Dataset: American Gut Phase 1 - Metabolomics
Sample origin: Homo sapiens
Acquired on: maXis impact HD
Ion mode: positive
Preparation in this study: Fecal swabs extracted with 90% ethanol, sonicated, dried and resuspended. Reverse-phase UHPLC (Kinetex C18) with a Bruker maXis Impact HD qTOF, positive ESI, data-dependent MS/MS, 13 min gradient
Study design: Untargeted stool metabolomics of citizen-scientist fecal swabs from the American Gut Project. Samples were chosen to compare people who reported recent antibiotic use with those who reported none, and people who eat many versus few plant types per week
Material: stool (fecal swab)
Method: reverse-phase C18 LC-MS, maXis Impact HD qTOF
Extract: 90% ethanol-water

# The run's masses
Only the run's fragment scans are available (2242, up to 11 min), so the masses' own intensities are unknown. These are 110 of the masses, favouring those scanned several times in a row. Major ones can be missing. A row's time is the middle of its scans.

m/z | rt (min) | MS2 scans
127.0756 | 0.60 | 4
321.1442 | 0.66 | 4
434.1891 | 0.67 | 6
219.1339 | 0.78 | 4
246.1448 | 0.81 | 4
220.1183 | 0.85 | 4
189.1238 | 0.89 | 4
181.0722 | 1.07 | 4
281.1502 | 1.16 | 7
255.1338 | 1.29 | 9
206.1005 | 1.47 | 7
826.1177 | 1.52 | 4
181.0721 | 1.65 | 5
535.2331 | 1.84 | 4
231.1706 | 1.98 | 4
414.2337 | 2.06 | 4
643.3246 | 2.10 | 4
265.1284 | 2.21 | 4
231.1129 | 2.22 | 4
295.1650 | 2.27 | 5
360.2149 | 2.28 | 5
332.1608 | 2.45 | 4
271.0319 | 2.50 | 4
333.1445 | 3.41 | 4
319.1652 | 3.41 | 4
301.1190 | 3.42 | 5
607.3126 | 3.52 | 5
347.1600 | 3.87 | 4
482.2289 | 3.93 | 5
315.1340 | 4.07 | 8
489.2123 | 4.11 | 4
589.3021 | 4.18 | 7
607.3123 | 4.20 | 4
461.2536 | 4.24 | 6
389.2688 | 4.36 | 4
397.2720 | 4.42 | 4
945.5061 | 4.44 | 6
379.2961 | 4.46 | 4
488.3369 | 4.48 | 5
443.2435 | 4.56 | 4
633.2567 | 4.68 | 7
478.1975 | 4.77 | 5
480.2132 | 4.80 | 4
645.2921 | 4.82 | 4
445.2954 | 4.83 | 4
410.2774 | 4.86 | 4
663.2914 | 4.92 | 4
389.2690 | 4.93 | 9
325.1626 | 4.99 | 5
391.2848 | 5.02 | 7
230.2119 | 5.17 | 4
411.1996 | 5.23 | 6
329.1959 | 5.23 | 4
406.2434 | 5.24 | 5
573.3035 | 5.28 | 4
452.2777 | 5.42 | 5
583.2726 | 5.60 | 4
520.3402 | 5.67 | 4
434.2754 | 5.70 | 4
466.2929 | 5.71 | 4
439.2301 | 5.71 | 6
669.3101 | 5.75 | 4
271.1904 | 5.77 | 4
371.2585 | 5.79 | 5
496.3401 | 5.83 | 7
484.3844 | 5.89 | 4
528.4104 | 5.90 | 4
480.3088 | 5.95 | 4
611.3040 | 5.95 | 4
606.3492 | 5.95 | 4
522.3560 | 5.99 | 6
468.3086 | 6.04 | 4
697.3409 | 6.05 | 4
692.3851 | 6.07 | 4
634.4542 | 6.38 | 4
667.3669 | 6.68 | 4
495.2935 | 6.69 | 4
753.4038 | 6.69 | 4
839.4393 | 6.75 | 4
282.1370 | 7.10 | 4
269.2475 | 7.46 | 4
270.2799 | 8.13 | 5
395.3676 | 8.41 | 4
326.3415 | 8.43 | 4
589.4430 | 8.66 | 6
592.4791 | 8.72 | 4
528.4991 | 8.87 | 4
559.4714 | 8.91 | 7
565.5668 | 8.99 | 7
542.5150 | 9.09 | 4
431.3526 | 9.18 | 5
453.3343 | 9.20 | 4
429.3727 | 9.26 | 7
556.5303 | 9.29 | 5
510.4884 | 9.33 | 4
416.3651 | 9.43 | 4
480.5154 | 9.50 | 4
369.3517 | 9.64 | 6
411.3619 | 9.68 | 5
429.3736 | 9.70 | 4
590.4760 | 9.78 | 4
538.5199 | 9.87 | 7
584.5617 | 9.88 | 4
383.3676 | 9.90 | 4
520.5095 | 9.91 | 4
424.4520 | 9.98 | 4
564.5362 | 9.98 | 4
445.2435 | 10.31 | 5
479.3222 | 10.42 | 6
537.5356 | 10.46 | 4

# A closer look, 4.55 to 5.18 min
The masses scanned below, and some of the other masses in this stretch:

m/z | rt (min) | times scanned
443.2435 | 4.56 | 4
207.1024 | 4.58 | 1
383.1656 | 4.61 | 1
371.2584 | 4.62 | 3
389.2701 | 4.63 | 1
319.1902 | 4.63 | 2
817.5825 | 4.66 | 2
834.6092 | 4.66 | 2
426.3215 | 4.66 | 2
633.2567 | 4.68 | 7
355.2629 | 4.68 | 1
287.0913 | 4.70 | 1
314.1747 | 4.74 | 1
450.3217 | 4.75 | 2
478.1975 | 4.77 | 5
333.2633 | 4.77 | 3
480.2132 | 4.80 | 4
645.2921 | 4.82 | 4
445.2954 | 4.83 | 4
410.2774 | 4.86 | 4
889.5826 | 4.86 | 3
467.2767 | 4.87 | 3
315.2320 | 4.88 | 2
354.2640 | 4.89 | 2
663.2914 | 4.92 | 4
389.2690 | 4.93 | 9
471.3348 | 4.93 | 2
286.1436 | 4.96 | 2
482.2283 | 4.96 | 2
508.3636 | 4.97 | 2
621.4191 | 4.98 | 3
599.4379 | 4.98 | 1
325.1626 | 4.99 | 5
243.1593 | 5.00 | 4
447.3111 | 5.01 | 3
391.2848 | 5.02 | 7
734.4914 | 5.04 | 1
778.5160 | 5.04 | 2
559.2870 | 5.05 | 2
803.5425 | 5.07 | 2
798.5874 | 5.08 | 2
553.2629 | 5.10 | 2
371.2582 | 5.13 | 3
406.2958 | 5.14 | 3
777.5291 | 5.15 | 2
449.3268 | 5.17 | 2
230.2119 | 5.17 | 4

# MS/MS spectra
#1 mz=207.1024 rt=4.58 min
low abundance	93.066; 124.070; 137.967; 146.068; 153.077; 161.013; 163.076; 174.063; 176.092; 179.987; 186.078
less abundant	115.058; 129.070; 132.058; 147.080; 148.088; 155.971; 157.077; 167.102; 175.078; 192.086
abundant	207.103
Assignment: The ion is C12H15O3+. This scan alone may not settle the call.

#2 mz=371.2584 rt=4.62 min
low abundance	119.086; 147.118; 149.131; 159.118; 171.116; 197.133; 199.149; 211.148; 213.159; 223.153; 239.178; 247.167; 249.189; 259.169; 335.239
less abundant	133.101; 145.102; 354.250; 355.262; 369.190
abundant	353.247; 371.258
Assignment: The ion is C24H35O3+.
Annotated peaks: 119.086 = C9H11+; 133.101 = C10H13+; 145.102 = C11H13+; 159.118 = C12H15+; 171.116 = C13H15+; 197.133 = C15H17+ (loss of C9H18O3); 199.149 = C15H19+ (loss of C9H16O3); 211.148 = C16H19+ (loss of C8H16O3); 259.169 = C17H23O2+ (loss of C7H12O); 353.247 = C24H33O2+ (loss of H2O); 371.258 = C24H35O3+ precursor

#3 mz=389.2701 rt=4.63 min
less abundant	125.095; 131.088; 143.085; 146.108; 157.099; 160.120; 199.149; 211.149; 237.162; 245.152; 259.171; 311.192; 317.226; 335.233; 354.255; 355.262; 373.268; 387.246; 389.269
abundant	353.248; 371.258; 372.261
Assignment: The ion is C24H37O4+. Likely class: Steroids and steroid derivatives.
Structure candidates, most likely first: 0.04 3beta-Hydroxy-11-oxo-5beta-chol-8-en-24-oic Acid, CC(CCC(=O)O)C1CCC2C3=C(C(=O)CC21C)C1(C)CCC(O)CC1CC3 as [M+H]+; 0.04 3,12-Diketocholanic acid, CC(CCC(=O)O)C1CCC2C3CCC4CC(=O)CCC4(C)C3CC(=O)C12C as [M+H]+; 0.03 3beta,7alpha,12alpha-Trihydroxychol-5-en-24-oic Acid, CC(CCC(=O)O)C1CCC2C3C(O)C=C4CC(O)CCC4(C)C3CC(O)C12C as [M+H-H2O]+; 0.89 other
Annotated peaks: 125.095 = C8H13O+; 143.085 = C11H11+; 199.149 = C15H19+ (loss of C9H18O4); 211.149 = C16H19+ (loss of C8H18O4); 317.226 = C24H29+; 353.248 = C24H33O2+ (loss of 2 H2O); 354.255 = C24H34O2+•; 371.258 = C24H35O3+ (loss of H2O); 389.269 = C24H37O4+ precursor

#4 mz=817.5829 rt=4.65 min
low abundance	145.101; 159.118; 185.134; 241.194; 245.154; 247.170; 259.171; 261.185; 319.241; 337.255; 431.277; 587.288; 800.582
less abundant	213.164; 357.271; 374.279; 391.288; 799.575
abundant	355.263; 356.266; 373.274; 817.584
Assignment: The ion is C48H81O10+. Likely class: Steroids and steroid derivatives.
Annotated peaks: 213.164 = C16H21+; 245.154 = C16H21O2+; 355.263 = C24H35O2+; 373.274 = C24H37O3+; 799.575 = C48H79O9+ (loss of H2O); 817.584 = C48H81O10+ precursor

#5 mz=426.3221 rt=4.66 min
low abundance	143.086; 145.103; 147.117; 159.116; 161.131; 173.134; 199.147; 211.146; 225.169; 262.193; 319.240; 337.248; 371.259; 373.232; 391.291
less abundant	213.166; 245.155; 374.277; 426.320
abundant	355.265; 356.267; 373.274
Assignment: Likely cholic acid, CC(CCC(=O)O)C1CCC2C3C(O)CC4CC(O)CCC4(C)C3CC(O)C12C or a close isomer (C24H40O5, [M+NH4]+). Likely class: Steroids and steroid derivatives. This scan alone may not settle the call.
Structure candidates for C24H40O5 [M+NH4]+, most likely first: 0.21 cholic acid, CC(CCC(=O)O)C1CCC2C3C(O)CC4CC(O)CCC4(C)C3CC(O)C12C; 0.10 1beta,3alpha,7alpha-Trihydroxy-5beta-cholan-24-oic Acid, CC(CCC(=O)O)C1CCC2C3C(O)CC4CC(O)CC(O)C4(C)C3CCC12C; 0.08 1,3,12-Trihydroxycholan-24-oic acid, CC(CCC(=O)O)C1CCC2C3CCC4CC(O)CC(O)C4(C)C3CC(O)C12C; 0.04 avicholic acid, CC(CCC(=O)O)C1C(O)CC2C3C(O)CC4CC(O)CCC4(C)C3CCC21C; 0.57 other
Annotated peaks: 355.265 = C24H35O2+; 373.274 = C24H37O3+ (loss of 2 H2O + NH3); 426.320 = C24H44NO5+ precursor

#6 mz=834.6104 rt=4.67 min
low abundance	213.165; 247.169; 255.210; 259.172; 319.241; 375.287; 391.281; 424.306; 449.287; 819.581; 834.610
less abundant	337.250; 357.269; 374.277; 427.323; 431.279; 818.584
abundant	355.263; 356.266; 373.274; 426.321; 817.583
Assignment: Comes out with scan 5, and the two masses fit one molecule, C24H40O5, as [M+NH4]+ there and [2M+NH4]+ here. That would make the ion C48H84NO10+.
Annotated peaks: 355.263 = C24H35O2+; 373.274 = C24H37O3+; 426.321 = C24H44NO5+; 431.279 = C26H39O5+; 817.583 = C48H81O10+ (loss of NH3); 834.610 = C48H84NO10+ precursor

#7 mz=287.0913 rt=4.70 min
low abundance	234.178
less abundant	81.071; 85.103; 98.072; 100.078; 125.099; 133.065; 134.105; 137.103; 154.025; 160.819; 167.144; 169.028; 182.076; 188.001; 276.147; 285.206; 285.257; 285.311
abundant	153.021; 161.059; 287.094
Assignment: The ion is C16H15O5+.

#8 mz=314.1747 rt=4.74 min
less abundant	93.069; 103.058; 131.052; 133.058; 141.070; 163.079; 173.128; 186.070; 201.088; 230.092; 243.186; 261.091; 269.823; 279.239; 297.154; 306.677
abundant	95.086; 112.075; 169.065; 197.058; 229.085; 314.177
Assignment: The ion is C19H24NO3+.

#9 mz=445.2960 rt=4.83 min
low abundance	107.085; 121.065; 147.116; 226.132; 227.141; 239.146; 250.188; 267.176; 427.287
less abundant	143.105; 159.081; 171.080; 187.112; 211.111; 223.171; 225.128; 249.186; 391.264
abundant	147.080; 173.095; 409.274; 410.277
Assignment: C27H41O5+; most likely C27H40O5 as [M+H]+. No structure assigned. Likely class: Steroids and steroid derivatives.
Annotated peaks: 107.085 = C8H11+; 147.080 = C10H11O+; 159.081 = C11H11O+; 171.080 = C12H11O+; 187.112 = C13H15O+; 225.128 = C16H17O+; 249.186 = C16H25O2+ (loss of C11H16O3); 391.264 = C27H35O2+ (loss of 3 H2O); 409.274 = C27H37O3+ (loss of 2 H2O)

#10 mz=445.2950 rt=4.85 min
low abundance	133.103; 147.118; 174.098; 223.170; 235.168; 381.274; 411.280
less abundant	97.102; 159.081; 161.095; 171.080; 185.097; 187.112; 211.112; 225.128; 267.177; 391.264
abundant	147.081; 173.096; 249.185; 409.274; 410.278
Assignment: C27H41O5+; most likely C27H40O5 as [M+H]+. No structure assigned. Likely class: Steroids and steroid derivatives.
Annotated peaks: 97.102 = C7H13+; 147.081 = C10H11O+; 159.081 = C11H11O+; 171.080 = C12H11O+; 173.096 = C12H13O+; 185.097 = C13H13O+; 187.112 = C13H15O+; 211.112 = C15H15O+; 223.170 = C14H23O2+; 225.128 = C16H17O+; 249.185 = C16H25O2+ (loss of C11H16O3); 391.264 = C27H35O2+ (loss of 3 H2O); 409.274 = C27H37O3+ (loss of 2 H2O)

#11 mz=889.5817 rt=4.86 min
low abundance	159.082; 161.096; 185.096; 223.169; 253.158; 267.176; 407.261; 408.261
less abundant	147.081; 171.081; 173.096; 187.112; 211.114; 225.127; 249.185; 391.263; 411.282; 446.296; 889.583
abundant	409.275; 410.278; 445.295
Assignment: Elutes with scan 9, and together they fit one molecule, C27H40O5, as [M+H]+ there and [2M+H]+ here. That would make the ion C54H81O10+.
Annotated peaks: 147.081 = C10H11O+; 159.082 = C11H11O+; 161.096 = C11H13O+; 171.081 = C12H11O+; 173.096 = C12H13O+; 187.112 = C13H15O+; 225.127 = C16H17O+; 249.185 = C16H25O2+; 391.263 = C27H35O2+; 409.275 = C27H37O3+; 445.295 = C27H41O5+; 889.583 = C54H81O10+ precursor

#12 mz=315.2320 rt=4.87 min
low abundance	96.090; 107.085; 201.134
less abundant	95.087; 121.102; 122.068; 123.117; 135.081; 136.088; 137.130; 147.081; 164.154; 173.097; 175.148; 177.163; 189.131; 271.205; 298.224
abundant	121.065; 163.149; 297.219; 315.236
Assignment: C21H31O2+; most likely C21H30O2 as [M+H]+. No structure assigned. Likely class: Steroids and steroid derivatives.
Structure candidates for C21H30O2 [M+H]+, most likely first: 0.11 CC(O)C1CCC2C3CCC4=CC(=O)C=CC4(C)C3CCC12C (in silico); 0.06 CCC1(O)CCC2C3CCC4=CC(=O)C=CC4(C)C3CCC21C; 0.83 other
Annotated peaks: 95.087 = C7H11+; 107.085 = C8H11+; 121.065 = C8H9O+ (loss of C13H22O); 121.102 = C9H13+ (loss of C12H18O2); 123.117 = C9H15+ (loss of C12H16O2); 135.081 = C9H11O+ (loss of C12H20O); 147.081 = C10H11O+ (loss of C11H20O); 163.149 = C12H19+ (loss of C9H12O2); 173.097 = C12H13O+ (loss of C9H18O); 175.148 = C13H19+ (loss of C8H12O2); 177.163 = C13H21+ (loss of C8H10O2); 315.236 = C21H31O2+ precursor

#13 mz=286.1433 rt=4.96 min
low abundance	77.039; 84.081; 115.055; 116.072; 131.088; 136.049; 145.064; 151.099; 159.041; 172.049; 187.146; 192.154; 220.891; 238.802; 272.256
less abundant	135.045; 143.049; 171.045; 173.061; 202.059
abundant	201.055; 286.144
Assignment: The ion is C17H20NO3+. Likely class: Benzodioxoles.
Annotated peaks: 115.055 = C9H7+ (loss of C8H13NO3); 135.045 = C8H7O2+ (loss of C9H13NO); 143.049 = C10H7O+ (loss of C7H13NO2); 171.045 = C11H7O2+ (loss of C6H13NO); 173.061 = C11H9O2+ (loss of C6H11NO); 201.055 = C12H9O3+ (loss of C5H11N); 286.144 = C17H20NO3+ precursor

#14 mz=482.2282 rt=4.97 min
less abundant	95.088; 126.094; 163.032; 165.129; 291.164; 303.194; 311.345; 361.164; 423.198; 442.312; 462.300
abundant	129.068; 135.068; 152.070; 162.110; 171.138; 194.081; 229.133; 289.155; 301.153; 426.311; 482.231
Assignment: Ion formula probably C26H32N3O6+. This scan alone may not settle the call.

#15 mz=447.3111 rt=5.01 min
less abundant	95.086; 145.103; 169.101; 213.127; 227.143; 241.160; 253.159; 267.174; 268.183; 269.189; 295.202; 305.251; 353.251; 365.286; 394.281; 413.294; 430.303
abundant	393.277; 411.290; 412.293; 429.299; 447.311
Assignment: The ion is C27H43O5+. Likely class: Steroids and steroid derivatives.
Annotated peaks: 95.086 = C7H11+; 169.101 = C13H13+; 213.127 = C15H17O+; 227.143 = C16H19O+; 268.183 = C19H24O+•; 365.286 = C26H37O+; 411.290 = C27H39O3+ (loss of 2 H2O); 429.299 = C27H41O4+ (loss of H2O); 447.311 = C27H43O5+ precursor

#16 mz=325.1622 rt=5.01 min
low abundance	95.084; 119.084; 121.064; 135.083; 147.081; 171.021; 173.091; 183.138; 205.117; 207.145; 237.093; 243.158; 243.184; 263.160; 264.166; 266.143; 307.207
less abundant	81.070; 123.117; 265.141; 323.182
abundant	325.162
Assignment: C15H26NaO6+; most likely C15H26O6 as [M+Na]+. No structure assigned.
Structure candidates for C15H26O6 [M+Na]+, most likely first: 0.08 2,2-bis(acetyloxymethyl)heptyl acetate, CCCCCC(COC(C)=O)(COC(C)=O)COC(C)=O; 0.08 (3,6-diacetyloxy-2,4-dimethylheptyl) acetate, CC(=O)OCC(C)C(OC(C)=O)C(C)CC(C)OC(C)=O; 0.84 other
Annotated peaks: 81.070 = C6H9+; 121.064 = C8H9O+; 123.117 = C9H15+; 147.081 = C10H11O+; 183.138 = C11H19O2+ (loss of C4H7NaO4); 265.141 = C13H22NaO4+ (loss of C2H4O2); 325.162 = C15H26NaO6+ precursor

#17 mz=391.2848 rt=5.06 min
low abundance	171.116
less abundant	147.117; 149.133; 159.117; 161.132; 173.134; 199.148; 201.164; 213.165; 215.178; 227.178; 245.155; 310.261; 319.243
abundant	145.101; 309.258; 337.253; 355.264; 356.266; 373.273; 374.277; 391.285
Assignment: Level 3: C24H38O4 | [M+H]+ | 12-Ketolithocholic acid or isomer | CC(CCC(=O)O)C1CCC2C3CCC4CC(O)CCC4(C)C3CC(=O)C12C. Class: Steroids and steroid derivatives.
Annotated peaks: 145.101 = C11H13+; 147.117 = C11H15+; 149.133 = C11H17+; 159.117 = C12H15+; 161.132 = C12H17+; 171.116 = C13H15+; 173.134 = C13H17+; 199.148 = C15H19+ (loss of C9H20O4); 201.164 = C15H21+ (loss of C9H18O4); 213.165 = C16H21+ (loss of C8H18O4); 245.155 = C16H21O2+ (loss of C8H18O2); 309.258 = C23H33+; 319.243 = C24H31+; 337.253 = C24H33O+ (loss of 3 H2O); 355.264 = C24H35O2+ (loss of 2 H2O); 373.273 = C24H37O3+ (loss of H2O); 391.285 = C24H39O4+ precursor

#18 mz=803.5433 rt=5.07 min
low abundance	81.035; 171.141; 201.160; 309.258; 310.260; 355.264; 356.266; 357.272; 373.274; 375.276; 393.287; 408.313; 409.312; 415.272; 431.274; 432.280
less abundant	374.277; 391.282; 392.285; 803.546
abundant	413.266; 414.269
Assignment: Elutes with scan 17, and the two masses fit one molecule, C24H38O4, as [M+H]+ there and [2M+Na]+ here. So this ion is probably C48H76NaO8+.
Annotated peaks: 391.282 = C22H40NaO4+; 413.266 = C24H38NaO4+; 803.546 = C48H76NaO8+ precursor

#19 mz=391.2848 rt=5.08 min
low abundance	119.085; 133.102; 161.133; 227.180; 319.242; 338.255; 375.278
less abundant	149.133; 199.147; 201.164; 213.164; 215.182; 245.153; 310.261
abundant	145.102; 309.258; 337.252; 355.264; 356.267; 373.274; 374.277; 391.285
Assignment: 12-Ketolithocholic acid, C24H38O4, [M+H]+, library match (level 2). SMILES CC(CCC(=O)O)C1CCC2C3CCC4CC(O)CCC4(C)C3CC(=O)C12C. Compound class: Lipids and lipid-like molecules / Steroids and steroid derivatives.
Annotated peaks: 145.102 = C11H13+; 149.133 = C11H17+; 161.133 = C12H17+; 201.164 = C15H21+ (loss of C9H18O4); 213.164 = C16H21+ (loss of C8H18O4); 227.180 = C17H23+ (loss of C7H16O4); 309.258 = C23H33+; 319.242 = C24H31+; 355.264 = C24H35O2+ (loss of 2 H2O); 373.274 = C24H37O3+ (loss of H2O); 391.285 = C24H39O4+ precursor

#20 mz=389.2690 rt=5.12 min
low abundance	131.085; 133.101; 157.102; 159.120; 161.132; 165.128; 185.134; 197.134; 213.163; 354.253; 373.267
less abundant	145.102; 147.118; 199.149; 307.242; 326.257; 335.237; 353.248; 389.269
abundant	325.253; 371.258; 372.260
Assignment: The ion is C24H37O4+. Likely class: Steroids and steroid derivatives.
Annotated peaks: 145.102 = C11H13+; 147.118 = C11H15+; 199.149 = C15H19+ (loss of C9H18O4); 307.242 = C23H31+; 325.253 = C23H33O+ (loss of CH2O2 + H2O); 335.237 = C24H31O+ (loss of 3 H2O); 353.248 = C24H33O2+ (loss of 2 H2O); 371.258 = C24H35O3+ (loss of H2O); 389.269 = C24H37O4+ precursor

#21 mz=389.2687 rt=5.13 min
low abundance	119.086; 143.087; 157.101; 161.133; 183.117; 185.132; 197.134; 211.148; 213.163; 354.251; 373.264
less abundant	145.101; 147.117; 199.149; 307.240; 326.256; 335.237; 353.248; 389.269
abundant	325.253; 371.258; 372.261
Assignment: The ion is C24H37O4+. Likely class: Steroids and steroid derivatives.
Annotated peaks: 145.101 = C11H13+; 147.117 = C11H15+; 199.149 = C15H19+ (loss of C9H18O4); 213.163 = C16H21+ (loss of C8H16O4); 325.253 = C23H33O+ (loss of CH2O2 + H2O); 335.237 = C24H31O+ (loss of 3 H2O); 353.248 = C24H33O2+ (loss of 2 H2O); 371.258 = C24H35O3+ (loss of H2O); 389.269 = C24H37O4+ precursor

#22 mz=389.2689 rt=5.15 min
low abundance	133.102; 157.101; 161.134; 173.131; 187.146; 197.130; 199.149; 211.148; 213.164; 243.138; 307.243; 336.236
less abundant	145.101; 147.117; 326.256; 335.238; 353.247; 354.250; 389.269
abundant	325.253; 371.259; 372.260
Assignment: The ion is C24H37O4+. Likely class: Steroids and steroid derivatives.
Annotated peaks: 145.101 = C11H13+; 147.117 = C11H15+; 213.164 = C16H21+ (loss of C8H16O4); 307.243 = C23H31+; 325.253 = C23H33O+ (loss of CH2O2 + H2O); 335.238 = C24H31O+ (loss of 3 H2O); 353.247 = C24H33O2+ (loss of 2 H2O); 371.259 = C24H35O3+ (loss of H2O); 389.269 = C24H37O4+ precursor

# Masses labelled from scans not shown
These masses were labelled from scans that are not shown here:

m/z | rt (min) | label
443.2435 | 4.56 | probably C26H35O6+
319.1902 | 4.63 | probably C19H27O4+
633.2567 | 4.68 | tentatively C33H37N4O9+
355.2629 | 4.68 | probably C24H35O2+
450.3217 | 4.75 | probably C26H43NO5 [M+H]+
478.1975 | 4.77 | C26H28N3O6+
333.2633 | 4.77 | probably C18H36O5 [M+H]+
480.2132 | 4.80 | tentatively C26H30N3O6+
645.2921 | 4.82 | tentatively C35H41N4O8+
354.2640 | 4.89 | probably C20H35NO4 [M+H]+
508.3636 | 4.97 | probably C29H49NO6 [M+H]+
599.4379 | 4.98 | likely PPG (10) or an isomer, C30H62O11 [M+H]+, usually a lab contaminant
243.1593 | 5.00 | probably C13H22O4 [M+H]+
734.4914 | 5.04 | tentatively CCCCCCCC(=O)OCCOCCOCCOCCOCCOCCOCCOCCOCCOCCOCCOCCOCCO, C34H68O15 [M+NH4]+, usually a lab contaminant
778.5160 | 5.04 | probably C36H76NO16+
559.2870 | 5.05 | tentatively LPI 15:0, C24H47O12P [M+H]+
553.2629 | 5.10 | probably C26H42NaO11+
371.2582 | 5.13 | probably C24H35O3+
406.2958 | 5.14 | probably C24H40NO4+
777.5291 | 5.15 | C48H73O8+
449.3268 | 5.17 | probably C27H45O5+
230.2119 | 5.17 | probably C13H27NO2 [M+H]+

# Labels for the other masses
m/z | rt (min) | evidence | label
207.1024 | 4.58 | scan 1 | probably C12H15O3+
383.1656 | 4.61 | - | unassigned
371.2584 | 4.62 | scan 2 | C24H35O3+
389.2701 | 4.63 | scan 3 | C24H37O4+
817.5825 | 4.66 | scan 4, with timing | probably [2M+H]+ of the molecule that gives 426.3215 (likely cholic acid or an isomer)
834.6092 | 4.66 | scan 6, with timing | probably [2M+NH4]+ of the molecule that gives 426.3215 (likely cholic acid or an isomer)
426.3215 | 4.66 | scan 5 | likely cholic acid or an isomer, C24H40O5 [M+NH4]+
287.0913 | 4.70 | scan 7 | probably C16H15O5+
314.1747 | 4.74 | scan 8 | probably C19H24NO3+
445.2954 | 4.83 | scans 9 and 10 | probably C27H40O5 [M+H]+
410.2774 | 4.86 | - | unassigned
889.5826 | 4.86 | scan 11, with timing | probably [2M+H]+ of the molecule that gives 445.2954 (C27H40O5)
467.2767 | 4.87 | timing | probably [M+Na]+ of the molecule that gives 445.2954 (C27H40O5)
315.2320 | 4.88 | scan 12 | probably C21H30O2 [M+H]+
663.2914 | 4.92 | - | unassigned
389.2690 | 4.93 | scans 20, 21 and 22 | C24H37O4+
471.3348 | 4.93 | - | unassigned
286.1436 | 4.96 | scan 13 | C17H20NO3+
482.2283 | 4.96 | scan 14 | tentatively C26H32N3O6+
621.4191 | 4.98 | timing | probably [M+Na]+ of the molecule that gives 599.4379 (likely PPG (10) or an isomer), usually a lab contaminant
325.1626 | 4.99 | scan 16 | probably C15H26O6 [M+Na]+
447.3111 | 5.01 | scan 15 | C27H43O5+
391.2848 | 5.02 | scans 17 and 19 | putatively 12-Ketolithocholic acid, C24H38O4 [M+H]+
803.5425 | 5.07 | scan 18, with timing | probably [2M+Na]+ of the molecule that gives 391.2848 (putatively 12-Ketolithocholic acid)
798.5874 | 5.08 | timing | probably [2M+NH4]+ of the molecule that gives 391.2848 (putatively 12-Ketolithocholic acid)

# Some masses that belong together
- At 4.66 min, 3 masses probably come from one molecule, likely cholic acid or an isomer (C24H40O5): 426.3215 [M+NH4]+, 817.5825 [2M+H]+ and 834.6092 [2M+NH4]+.
- At 4.83 min, 3 masses probably come from one molecule, C27H40O5: 445.2954 [M+H]+, 467.2767 [M+Na]+ and 889.5826 [2M+H]+.
- At 4.98 min, 2 masses probably come from one molecule, likely PPG (10) or an isomer (C30H62O11), usually a lab contaminant: 599.4379 [M+H]+ and 621.4191 [M+Na]+.
- At 5.02 min, 3 masses probably come from one molecule, putatively 12-Ketolithocholic acid (C24H38O4): 391.2848 [M+H]+, 803.5425 [2M+Na]+ and 798.5874 [2M+NH4]+.